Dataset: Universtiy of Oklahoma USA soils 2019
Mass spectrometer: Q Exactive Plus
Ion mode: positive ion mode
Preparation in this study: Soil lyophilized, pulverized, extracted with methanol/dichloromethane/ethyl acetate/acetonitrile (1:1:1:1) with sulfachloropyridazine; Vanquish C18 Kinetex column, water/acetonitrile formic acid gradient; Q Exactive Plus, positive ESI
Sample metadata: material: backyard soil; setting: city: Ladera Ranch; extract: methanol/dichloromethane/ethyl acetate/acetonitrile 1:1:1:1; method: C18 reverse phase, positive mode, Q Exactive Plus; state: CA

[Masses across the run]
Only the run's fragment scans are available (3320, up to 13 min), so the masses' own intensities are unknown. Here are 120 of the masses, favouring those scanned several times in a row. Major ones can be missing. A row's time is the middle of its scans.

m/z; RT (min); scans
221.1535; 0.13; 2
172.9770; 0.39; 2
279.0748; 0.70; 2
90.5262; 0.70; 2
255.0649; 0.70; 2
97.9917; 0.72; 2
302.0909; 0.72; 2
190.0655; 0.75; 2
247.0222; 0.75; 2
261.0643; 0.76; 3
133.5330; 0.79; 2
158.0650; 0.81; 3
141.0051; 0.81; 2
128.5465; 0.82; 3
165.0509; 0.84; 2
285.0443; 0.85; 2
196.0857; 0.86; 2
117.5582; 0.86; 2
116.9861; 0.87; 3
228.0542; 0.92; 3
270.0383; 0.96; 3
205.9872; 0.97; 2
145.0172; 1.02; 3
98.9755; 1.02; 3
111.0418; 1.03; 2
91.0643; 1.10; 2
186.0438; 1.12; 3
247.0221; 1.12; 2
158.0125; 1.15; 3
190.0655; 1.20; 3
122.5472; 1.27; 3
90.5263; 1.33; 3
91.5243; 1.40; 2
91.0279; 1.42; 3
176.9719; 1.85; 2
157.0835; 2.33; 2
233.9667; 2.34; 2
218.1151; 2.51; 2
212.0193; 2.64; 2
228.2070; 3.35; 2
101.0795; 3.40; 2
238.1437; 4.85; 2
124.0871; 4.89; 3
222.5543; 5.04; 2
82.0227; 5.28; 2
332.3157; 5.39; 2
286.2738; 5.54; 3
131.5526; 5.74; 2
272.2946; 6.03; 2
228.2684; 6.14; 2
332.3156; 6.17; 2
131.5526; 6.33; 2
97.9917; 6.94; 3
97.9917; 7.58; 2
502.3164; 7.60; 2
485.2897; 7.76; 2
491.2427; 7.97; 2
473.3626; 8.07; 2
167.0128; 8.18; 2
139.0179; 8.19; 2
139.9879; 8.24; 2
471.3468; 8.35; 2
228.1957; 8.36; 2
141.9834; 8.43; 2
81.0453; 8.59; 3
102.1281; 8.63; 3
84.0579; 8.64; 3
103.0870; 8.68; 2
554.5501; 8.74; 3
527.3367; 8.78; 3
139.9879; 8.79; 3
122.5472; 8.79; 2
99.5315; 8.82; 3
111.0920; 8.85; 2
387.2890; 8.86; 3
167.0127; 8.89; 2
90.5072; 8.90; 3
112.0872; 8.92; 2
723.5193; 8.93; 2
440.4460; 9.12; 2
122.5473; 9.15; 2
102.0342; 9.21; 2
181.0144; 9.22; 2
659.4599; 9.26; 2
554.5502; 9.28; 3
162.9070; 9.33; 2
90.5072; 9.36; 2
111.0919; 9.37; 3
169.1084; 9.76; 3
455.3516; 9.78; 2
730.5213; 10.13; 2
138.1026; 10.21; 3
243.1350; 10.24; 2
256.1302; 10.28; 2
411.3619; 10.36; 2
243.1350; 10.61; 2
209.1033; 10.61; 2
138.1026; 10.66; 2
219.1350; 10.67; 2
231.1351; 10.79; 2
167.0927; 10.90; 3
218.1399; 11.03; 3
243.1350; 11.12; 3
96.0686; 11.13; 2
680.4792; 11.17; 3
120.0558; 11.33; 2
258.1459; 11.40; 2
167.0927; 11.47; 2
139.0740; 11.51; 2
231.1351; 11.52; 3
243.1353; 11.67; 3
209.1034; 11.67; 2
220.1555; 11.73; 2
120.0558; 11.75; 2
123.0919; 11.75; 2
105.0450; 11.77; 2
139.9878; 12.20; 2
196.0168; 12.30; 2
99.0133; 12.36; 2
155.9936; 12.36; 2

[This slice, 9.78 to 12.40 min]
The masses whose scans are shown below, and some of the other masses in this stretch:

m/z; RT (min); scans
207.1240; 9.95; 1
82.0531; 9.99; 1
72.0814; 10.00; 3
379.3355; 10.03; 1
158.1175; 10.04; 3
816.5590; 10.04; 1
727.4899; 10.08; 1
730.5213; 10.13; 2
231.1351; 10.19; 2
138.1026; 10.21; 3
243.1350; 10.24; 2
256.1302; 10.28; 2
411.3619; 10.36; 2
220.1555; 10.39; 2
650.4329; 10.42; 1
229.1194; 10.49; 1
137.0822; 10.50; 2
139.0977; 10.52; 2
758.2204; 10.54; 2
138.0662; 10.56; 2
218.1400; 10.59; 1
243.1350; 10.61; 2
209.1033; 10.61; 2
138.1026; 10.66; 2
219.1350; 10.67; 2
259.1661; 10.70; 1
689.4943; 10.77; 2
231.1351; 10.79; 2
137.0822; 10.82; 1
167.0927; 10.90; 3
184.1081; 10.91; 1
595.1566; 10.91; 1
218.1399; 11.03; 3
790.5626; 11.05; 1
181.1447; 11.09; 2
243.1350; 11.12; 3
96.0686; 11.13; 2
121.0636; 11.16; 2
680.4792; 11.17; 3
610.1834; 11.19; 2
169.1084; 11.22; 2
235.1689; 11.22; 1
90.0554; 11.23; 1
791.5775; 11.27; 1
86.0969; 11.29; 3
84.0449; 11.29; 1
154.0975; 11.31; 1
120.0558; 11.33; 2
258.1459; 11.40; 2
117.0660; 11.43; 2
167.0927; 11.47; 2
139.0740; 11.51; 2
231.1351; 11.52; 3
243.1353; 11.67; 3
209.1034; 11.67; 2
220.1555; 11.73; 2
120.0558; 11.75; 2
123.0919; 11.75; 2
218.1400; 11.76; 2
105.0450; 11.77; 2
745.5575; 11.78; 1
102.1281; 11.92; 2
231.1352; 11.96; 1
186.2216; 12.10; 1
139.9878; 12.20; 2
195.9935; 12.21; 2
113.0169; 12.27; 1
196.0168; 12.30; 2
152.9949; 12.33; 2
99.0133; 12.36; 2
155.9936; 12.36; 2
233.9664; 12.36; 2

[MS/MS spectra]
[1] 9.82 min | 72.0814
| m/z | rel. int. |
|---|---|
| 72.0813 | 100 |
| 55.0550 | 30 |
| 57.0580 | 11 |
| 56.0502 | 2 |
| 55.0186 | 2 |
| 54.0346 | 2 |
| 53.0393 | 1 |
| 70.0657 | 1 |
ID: Ion C4H10N+, likely [M+H]+ of C4H9N; structure open.
Ranked candidates:
Pyrrolidine, C1CCNC1 as [M+H]+ (0.42)
1-amino-2-methylpropan-2-ol, CC(C)(O)CN as [M+H-H2O]+ (0.05)
not listed (0.53)
Fragment ions:
m/z 72.0813 C4H10N+ (precursor)
m/z 56.0502 C3H6N+ (CH4 lost)
m/z 55.0550 C4H7+ (NH3 lost)

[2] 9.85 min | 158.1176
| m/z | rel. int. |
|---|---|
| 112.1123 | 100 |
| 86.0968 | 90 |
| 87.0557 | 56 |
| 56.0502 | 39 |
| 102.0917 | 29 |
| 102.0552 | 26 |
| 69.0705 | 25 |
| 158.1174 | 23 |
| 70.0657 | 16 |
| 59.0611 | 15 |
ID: Ion C8H16NO2+, likely [M+H]+ of C8H15NO2; structure open.
Ranked candidates for C8H15NO2 [M+H]+:
2-(ethenylamino)-4-methylpentanoic acid, C=CNC(CC(C)C)C(=O)O (0.13)
2-methyl-4-(2-methylpropyl)-1,3-oxazolidin-5-one, CC(C)CC1NC(C)OC1=O (0.04)
not listed (0.83)
Fragment ions:
m/z 158.1174 C8H16NO2+ (precursor)
m/z 112.1123 C7H14N+ (CH2O2 lost)
m/z 102.0917 C5H12NO+ (C3H4O lost)
m/z 102.0552 C4H8NO2+ (C4H8 lost)
m/z 86.0968 C5H12N+ (C3H4O2 lost)
m/z 70.0657 C4H8N+ (C4H8O2 lost)
m/z 69.0705 C5H9+ (C3H7NO2 lost)
m/z 56.0502 C3H6N+ (C5H10O2 lost)

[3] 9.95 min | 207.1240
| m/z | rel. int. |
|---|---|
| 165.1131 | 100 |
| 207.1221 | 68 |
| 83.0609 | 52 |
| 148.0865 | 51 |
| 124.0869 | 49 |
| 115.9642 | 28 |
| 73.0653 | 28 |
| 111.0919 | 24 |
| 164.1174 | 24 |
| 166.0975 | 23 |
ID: Losses from the precursor: C2H2O to 165.1131, HNCO to 164.1174. Fragments with one fitting formula: 148.0865 C8H10N3+, 111.0919 C6H11N2+, 83.0609 C4H7N2+, 73.0653 C4H9O+. Formula candidates: C10H15N4O+, score 0.39. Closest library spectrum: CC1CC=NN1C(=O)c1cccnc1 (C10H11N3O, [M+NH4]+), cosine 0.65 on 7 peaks; too weak to name it.

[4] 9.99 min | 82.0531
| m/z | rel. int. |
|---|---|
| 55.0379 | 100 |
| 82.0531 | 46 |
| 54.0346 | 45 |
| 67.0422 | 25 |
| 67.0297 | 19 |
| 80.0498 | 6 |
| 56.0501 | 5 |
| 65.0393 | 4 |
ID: Fragments with one fitting formula: 67.0297 C3H3N2+, 54.0346 C3H4N+. No confident formula. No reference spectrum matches.

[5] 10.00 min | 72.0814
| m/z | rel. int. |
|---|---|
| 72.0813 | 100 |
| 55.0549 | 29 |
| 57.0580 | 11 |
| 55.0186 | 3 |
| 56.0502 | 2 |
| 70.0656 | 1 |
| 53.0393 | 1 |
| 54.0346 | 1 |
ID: Ion C4H10N+, likely [M+H]+ of C4H9N; structure open.
Ranked candidates:
Pyrrolidine, C1CCNC1 as [M+H]+ (0.42)
1-amino-2-methylpropan-2-ol, CC(C)(O)CN as [M+H-H2O]+ (0.05)
not listed (0.53)
Fragment ions:
m/z 72.0813 C4H10N+ (precursor)
m/z 56.0502 C3H6N+ (CH4 lost)
m/z 55.0549 C4H7+ (NH3 lost)

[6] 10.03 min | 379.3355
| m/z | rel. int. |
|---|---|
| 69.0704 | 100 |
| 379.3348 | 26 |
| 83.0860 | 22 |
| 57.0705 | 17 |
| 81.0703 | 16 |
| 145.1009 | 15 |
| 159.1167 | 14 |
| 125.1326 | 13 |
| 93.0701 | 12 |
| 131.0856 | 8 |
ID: The ion is C28H43+. Class: Steroids and steroid derivatives. This scan alone may not settle the call.
Ranked candidates:
Ergosterol, CC(C)C(C)C=CC(C)C1CCC2C3=CC=C4CC(O)CCC4(C)C3CCC21C as [M+H-H2O]+ (0.23)
CC(C)C(C)C=CC(C)C1CCC2C3C(O)C=C4CC(O)CCC4(C)C3CCC12C as [M+H-2H2O]+ (0.07)
CC1=C(C=CC2=CCCC3(C)C2CCC3C(C)C=CC(C)C(C)C)CC(O)CC1 as [M+H-H2O]+ (0.04)
ergosta-7,22-diene-3beta,6beta-diol, CC(C)C(C)C=CC(C)C1CCC2C3=CC(O)C4CC(O)CCC4(C)C3CCC21C as [M+H-2H2O]+ (0.03)
not listed (0.63)
Fragment ions:
m/z 379.3348 C28H43+ (precursor)
m/z 159.1167 C12H15+
m/z 145.1009 C11H13+
m/z 131.0856 C10H11+
m/z 125.1326 C9H17+
m/z 93.0701 C7H9+
m/z 83.0860 C6H11+
m/z 81.0703 C6H9+
m/z 69.0704 C5H9+
m/z 57.0705 C4H9+

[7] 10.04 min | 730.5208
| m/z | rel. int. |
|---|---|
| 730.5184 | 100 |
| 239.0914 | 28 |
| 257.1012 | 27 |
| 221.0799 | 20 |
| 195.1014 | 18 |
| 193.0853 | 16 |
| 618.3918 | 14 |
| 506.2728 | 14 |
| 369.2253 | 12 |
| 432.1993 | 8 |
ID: Formula candidates: C41H73NNaO8+, score 0.09. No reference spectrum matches.

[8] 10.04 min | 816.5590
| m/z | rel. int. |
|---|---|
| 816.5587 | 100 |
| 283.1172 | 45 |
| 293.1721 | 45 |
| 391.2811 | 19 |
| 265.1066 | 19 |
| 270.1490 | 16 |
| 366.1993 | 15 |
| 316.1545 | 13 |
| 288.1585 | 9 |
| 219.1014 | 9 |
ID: No confident formula. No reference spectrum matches.

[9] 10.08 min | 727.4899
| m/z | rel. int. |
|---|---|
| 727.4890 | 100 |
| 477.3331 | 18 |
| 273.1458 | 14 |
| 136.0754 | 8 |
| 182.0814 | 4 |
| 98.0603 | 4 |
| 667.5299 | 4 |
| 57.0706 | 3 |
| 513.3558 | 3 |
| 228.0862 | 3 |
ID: Fragments with one fitting formula: 57.0706 C4H9+. No confident formula. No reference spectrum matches.

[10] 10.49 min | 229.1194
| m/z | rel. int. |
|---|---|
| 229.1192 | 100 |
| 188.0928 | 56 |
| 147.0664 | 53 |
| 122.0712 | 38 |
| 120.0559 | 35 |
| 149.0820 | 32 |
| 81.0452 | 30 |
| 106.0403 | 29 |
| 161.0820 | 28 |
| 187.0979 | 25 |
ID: The ion is C11H13N6+. Another ion of the same compound would help confirm this.
Fragment ions:
m/z 229.1192 C11H13N6+ (precursor)
m/z 188.0928 C9H10N5+ (C2H3N lost)
m/z 187.0979 C10H11N4+ (CH2N2 lost)
m/z 161.0820 C8H9N4+ (C3H4N2 lost)
m/z 149.0820 C7H9N4+ (C4H4N2 lost)
m/z 147.0664 C7H7N4+ (C4H6N2 lost)
m/z 122.0712 C6H8N3+ (C5H5N3 lost)
m/z 120.0559 C6H6N3+ (C5H7N3 lost)
m/z 106.0403 C5H4N3+ (C6H9N3 lost)
m/z 81.0452 C4H5N2+ (C7H8N4 lost)

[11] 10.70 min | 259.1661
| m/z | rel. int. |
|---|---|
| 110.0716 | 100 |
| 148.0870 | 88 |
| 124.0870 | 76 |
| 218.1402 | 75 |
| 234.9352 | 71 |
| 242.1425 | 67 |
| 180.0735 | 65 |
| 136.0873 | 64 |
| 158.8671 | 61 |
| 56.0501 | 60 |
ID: Ion formula probably C13H19N6+.
Fragment ions:
m/z 218.1402 C11H16N5+ (C2H3N lost)
m/z 148.0870 C8H10N3+ (C5H9N3 lost)
m/z 136.0873 C7H10N3+ (C6H9N3 lost)
m/z 124.0870 C6H10N3+ (C7H9N3 lost)
m/z 110.0716 C5H8N3+ (C8H11N3 lost)
m/z 56.0501 C3H6N+

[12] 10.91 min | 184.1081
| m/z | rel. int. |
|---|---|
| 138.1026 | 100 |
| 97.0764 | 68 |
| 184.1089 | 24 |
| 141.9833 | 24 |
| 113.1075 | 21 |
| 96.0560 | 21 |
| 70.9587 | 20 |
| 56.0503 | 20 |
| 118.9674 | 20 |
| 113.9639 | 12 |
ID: Ion C8H14N3O2+, likely [M+H]+ of C8H13N3O2; structure open.
Fragment ions:
m/z 184.1089 C8H14N3O2+ (precursor)
m/z 138.1026 C7H12N3+ (CH2O2 lost)
m/z 113.1075 C6H13N2+ (C2HNO2 lost)
m/z 97.0764 C5H9N2+ (C3H5NO2 lost)
m/z 96.0560 C4H6N3+ (C4H8O2 lost)
m/z 56.0503 C3H6N+ (C5H8N2O2 lost)

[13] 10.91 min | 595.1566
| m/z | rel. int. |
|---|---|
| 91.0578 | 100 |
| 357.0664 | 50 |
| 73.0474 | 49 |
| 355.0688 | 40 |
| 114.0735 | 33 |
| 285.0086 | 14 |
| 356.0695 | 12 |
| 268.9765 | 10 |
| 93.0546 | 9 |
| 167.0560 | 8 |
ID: Likely siloxane background ion.

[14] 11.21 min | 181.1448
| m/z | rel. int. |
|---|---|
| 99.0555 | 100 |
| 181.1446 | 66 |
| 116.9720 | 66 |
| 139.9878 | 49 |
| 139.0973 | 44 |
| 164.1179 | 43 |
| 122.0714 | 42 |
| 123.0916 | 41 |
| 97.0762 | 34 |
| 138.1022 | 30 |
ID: Ion formula probably C9H17N4+.
Fragment ions:
m/z 181.1446 C9H17N4+ (precursor)
m/z 164.1179 C9H14N3+ (NH3 lost)
m/z 139.0973 C6H11N4+ (C3H6 lost)
m/z 138.1022 C7H12N3+ (C2H5N lost)
m/z 123.0916 C7H11N2+ (C2H6N2 lost)
m/z 122.0714 C6H8N3+ (C3H9N lost)
m/z 97.0762 C5H9N2+ (C4H8N2 lost)

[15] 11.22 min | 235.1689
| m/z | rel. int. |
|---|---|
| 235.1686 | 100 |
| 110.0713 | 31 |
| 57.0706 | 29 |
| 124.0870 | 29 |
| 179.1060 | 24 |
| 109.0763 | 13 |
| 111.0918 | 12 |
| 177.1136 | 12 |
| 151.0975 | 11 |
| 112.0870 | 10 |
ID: Losses from the precursor: C4H8 to 179.1060. Fragments with one fitting formula: 57.0706 C4H9+. No confident formula. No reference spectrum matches.

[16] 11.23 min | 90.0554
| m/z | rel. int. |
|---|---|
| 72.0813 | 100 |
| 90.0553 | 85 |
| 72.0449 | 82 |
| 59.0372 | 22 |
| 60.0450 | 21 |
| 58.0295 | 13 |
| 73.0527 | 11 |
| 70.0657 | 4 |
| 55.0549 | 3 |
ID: Ion formula probably C3H8NO2+.
Ranked candidates for C3H7NO2 [M+H]+:
Lactamide, CC(O)C(N)=O (0.12)
not listed (0.88)
Fragment ions:
m/z 90.0553 C3H8NO2+ (precursor)
m/z 72.0449 C3H6NO+ (H2O lost)
m/z 60.0450 C2H6NO+ (CH2O lost)
m/z 58.0295 C2H4NO+ (CH4O lost)

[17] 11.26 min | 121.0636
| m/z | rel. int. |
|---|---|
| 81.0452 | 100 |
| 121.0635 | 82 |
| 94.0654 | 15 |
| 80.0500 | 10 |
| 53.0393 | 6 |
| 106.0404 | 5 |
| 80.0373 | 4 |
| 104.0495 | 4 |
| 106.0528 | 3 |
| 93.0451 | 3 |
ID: Fragments with one fitting formula: 81.0452 C4H5N2+, 80.0500 C5H6N+, 53.0393 C4H5+. No confident formula. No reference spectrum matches.

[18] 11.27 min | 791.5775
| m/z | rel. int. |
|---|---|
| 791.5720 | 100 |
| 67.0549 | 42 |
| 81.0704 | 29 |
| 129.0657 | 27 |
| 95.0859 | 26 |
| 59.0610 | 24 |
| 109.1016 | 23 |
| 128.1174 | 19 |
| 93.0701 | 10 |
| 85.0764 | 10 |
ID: Fragments with one fitting formula: 129.0657 C5H9N2O2+, 128.1174 C6H14N3+, 109.1016 C8H13+, 95.0859 C7H11+, 93.0701 C7H9+, 85.0764 C4H9N2+, 81.0704 C6H9+, 67.0549 C5H7+, 59.0610 C2H7N2+. No confident formula. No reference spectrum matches.

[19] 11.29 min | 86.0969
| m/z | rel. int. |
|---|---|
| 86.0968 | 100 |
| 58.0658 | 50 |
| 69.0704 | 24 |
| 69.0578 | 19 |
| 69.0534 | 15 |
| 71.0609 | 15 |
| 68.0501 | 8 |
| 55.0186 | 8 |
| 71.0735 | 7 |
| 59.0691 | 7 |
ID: Ion C5H12N+, likely [M+H]+ of C5H11N; structure open.

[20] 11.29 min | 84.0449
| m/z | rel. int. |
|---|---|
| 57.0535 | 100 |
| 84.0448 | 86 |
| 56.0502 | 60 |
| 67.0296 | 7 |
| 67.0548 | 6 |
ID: Ion formula probably C4H6NO+. This spectrum alone may not be enough to confirm it.

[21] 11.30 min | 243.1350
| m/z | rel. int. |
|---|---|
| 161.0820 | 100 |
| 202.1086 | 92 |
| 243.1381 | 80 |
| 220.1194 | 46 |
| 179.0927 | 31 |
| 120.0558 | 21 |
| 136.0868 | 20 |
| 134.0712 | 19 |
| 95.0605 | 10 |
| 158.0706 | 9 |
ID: Fragments with one fitting formula: 136.0868 C7H10N3+, 134.0712 C7H8N3+, 95.0605 C5H7N2+. No confident formula. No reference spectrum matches.

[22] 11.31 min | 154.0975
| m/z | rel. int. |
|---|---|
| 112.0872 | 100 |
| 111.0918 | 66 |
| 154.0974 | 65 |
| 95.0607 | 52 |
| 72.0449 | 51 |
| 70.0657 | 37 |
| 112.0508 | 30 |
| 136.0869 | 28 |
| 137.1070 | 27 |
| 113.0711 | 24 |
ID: [M+H]+ of C7H11N3O; best candidate, uncertain: N-Acetylhistamine, CC(=O)NCCc1c[nH]cn1.
Ranked candidates for C7H11N3O [M+H]+:
N-Acetylhistamine, CC(=O)NCCc1c[nH]cn1 (0.63)
not listed (0.37)
Fragment ions:
m/z 154.0974 C7H12N3O+ (precursor)
m/z 136.0869 C7H10N3+ (H2O lost)
m/z 113.0711 C5H9N2O+ (C2H3N lost)
m/z 112.0872 C5H10N3+ (C2H2O lost)
m/z 112.0508 C4H6N3O+ (C3H6 lost)
m/z 111.0918 C6H11N2+ (HNCO lost)
m/z 95.0607 C5H7N2+ (C2H5NO lost)
m/z 72.0449 C3H6NO+ (C4H6N2 lost)
m/z 70.0657 C4H8N+ (C3H4N2O lost)

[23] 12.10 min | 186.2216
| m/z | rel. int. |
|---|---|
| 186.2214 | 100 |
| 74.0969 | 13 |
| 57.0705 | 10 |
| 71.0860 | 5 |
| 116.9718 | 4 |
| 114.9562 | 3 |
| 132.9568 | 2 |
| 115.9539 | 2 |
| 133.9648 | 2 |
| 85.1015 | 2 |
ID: The ion is C12H28N+. Class: Organonitrogen compounds.
Fragment ions:
m/z 186.2214 C12H28N+ (precursor)
m/z 85.1015 C6H13+ (C6H15N lost)
m/z 74.0969 C4H12N+ (C8H16 lost)
m/z 71.0860 C5H11+ (C7H17N lost)
m/z 57.0705 C4H9+ (C8H19N lost)

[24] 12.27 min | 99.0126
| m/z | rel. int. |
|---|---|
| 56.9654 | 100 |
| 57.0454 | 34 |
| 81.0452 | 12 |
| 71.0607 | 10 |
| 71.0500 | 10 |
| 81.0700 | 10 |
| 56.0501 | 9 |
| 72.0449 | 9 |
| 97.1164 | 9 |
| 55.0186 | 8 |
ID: Losses from the precursor: C3H6 to 56.9654. No confident formula. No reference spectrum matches.

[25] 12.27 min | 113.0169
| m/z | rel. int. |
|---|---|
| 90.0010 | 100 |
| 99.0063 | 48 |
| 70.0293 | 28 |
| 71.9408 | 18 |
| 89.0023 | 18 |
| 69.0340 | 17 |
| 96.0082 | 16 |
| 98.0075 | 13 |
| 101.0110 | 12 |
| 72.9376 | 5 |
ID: No confident formula. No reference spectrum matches.

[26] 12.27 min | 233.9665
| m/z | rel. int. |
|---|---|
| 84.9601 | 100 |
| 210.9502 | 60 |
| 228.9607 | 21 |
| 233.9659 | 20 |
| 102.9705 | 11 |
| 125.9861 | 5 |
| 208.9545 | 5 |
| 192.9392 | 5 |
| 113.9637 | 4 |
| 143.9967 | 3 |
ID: Likely inorganic or metal-containing ion.

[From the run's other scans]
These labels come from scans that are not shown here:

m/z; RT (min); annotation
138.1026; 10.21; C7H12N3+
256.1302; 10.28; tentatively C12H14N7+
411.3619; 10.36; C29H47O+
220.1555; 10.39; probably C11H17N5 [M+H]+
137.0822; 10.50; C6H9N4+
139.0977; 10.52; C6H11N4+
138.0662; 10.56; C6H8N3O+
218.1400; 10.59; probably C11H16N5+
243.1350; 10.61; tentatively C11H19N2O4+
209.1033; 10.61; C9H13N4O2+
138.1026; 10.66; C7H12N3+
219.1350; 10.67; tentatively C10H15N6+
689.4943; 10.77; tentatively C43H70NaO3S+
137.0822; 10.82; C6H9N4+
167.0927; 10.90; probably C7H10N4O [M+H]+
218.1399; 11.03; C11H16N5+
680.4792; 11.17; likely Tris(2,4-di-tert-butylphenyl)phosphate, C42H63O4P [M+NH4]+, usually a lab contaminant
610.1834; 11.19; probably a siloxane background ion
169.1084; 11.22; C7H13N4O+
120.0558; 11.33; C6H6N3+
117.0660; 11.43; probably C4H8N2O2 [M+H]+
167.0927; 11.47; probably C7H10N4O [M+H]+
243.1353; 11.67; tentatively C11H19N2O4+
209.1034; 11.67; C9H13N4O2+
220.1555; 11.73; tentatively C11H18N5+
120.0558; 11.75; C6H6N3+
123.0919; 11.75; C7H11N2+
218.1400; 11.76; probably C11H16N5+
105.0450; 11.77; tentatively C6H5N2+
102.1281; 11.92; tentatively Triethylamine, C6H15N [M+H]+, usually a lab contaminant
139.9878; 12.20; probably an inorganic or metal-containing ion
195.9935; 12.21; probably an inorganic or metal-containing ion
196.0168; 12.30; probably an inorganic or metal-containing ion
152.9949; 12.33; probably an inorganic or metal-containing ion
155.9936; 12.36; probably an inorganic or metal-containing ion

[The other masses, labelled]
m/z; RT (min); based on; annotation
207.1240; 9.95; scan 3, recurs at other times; unlabelled (perhaps background, or a peak's tail)
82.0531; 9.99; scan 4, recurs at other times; unlabelled (perhaps background, or a peak's tail)
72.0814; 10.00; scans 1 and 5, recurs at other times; probably C4H9N [M+H]+ (perhaps background, or a peak's tail)
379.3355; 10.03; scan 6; probably C28H43+
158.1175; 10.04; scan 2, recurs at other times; probably C8H15NO2 [M+H]+ (perhaps background, or a peak's tail)
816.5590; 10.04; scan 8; unlabelled
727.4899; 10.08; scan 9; unlabelled
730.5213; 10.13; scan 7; unlabelled
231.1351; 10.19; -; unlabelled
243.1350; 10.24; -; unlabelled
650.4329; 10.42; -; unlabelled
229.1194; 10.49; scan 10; probably C11H13N6+
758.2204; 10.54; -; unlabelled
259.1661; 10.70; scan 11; tentatively C13H19N6+
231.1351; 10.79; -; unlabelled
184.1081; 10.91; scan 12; probably C8H13N3O2 [M+H]+
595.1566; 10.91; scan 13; probably a siloxane background ion
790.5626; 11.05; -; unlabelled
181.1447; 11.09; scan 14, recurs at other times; tentatively C9H17N4+ (perhaps background, or a peak's tail)
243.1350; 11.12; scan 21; unlabelled
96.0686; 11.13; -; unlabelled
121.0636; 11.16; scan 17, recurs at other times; unlabelled (perhaps background, or a peak's tail)
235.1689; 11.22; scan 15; unlabelled
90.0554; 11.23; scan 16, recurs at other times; tentatively C3H8NO2+ (perhaps background, or a peak's tail)
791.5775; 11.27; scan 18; unlabelled
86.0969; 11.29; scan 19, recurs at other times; probably C5H11N [M+H]+ (perhaps background, or a peak's tail)
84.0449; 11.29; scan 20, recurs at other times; tentatively C4H6NO+ (perhaps background, or a peak's tail)
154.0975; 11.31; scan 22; tentatively N-Acetylhistamine, C7H11N3O [M+H]+
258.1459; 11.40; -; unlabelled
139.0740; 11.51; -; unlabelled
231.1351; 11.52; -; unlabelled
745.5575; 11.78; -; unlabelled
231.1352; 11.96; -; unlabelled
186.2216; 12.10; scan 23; C12H28N+
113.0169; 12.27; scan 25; unlabelled
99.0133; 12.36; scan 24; unlabelled
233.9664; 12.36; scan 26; probably an inorganic or metal-containing ion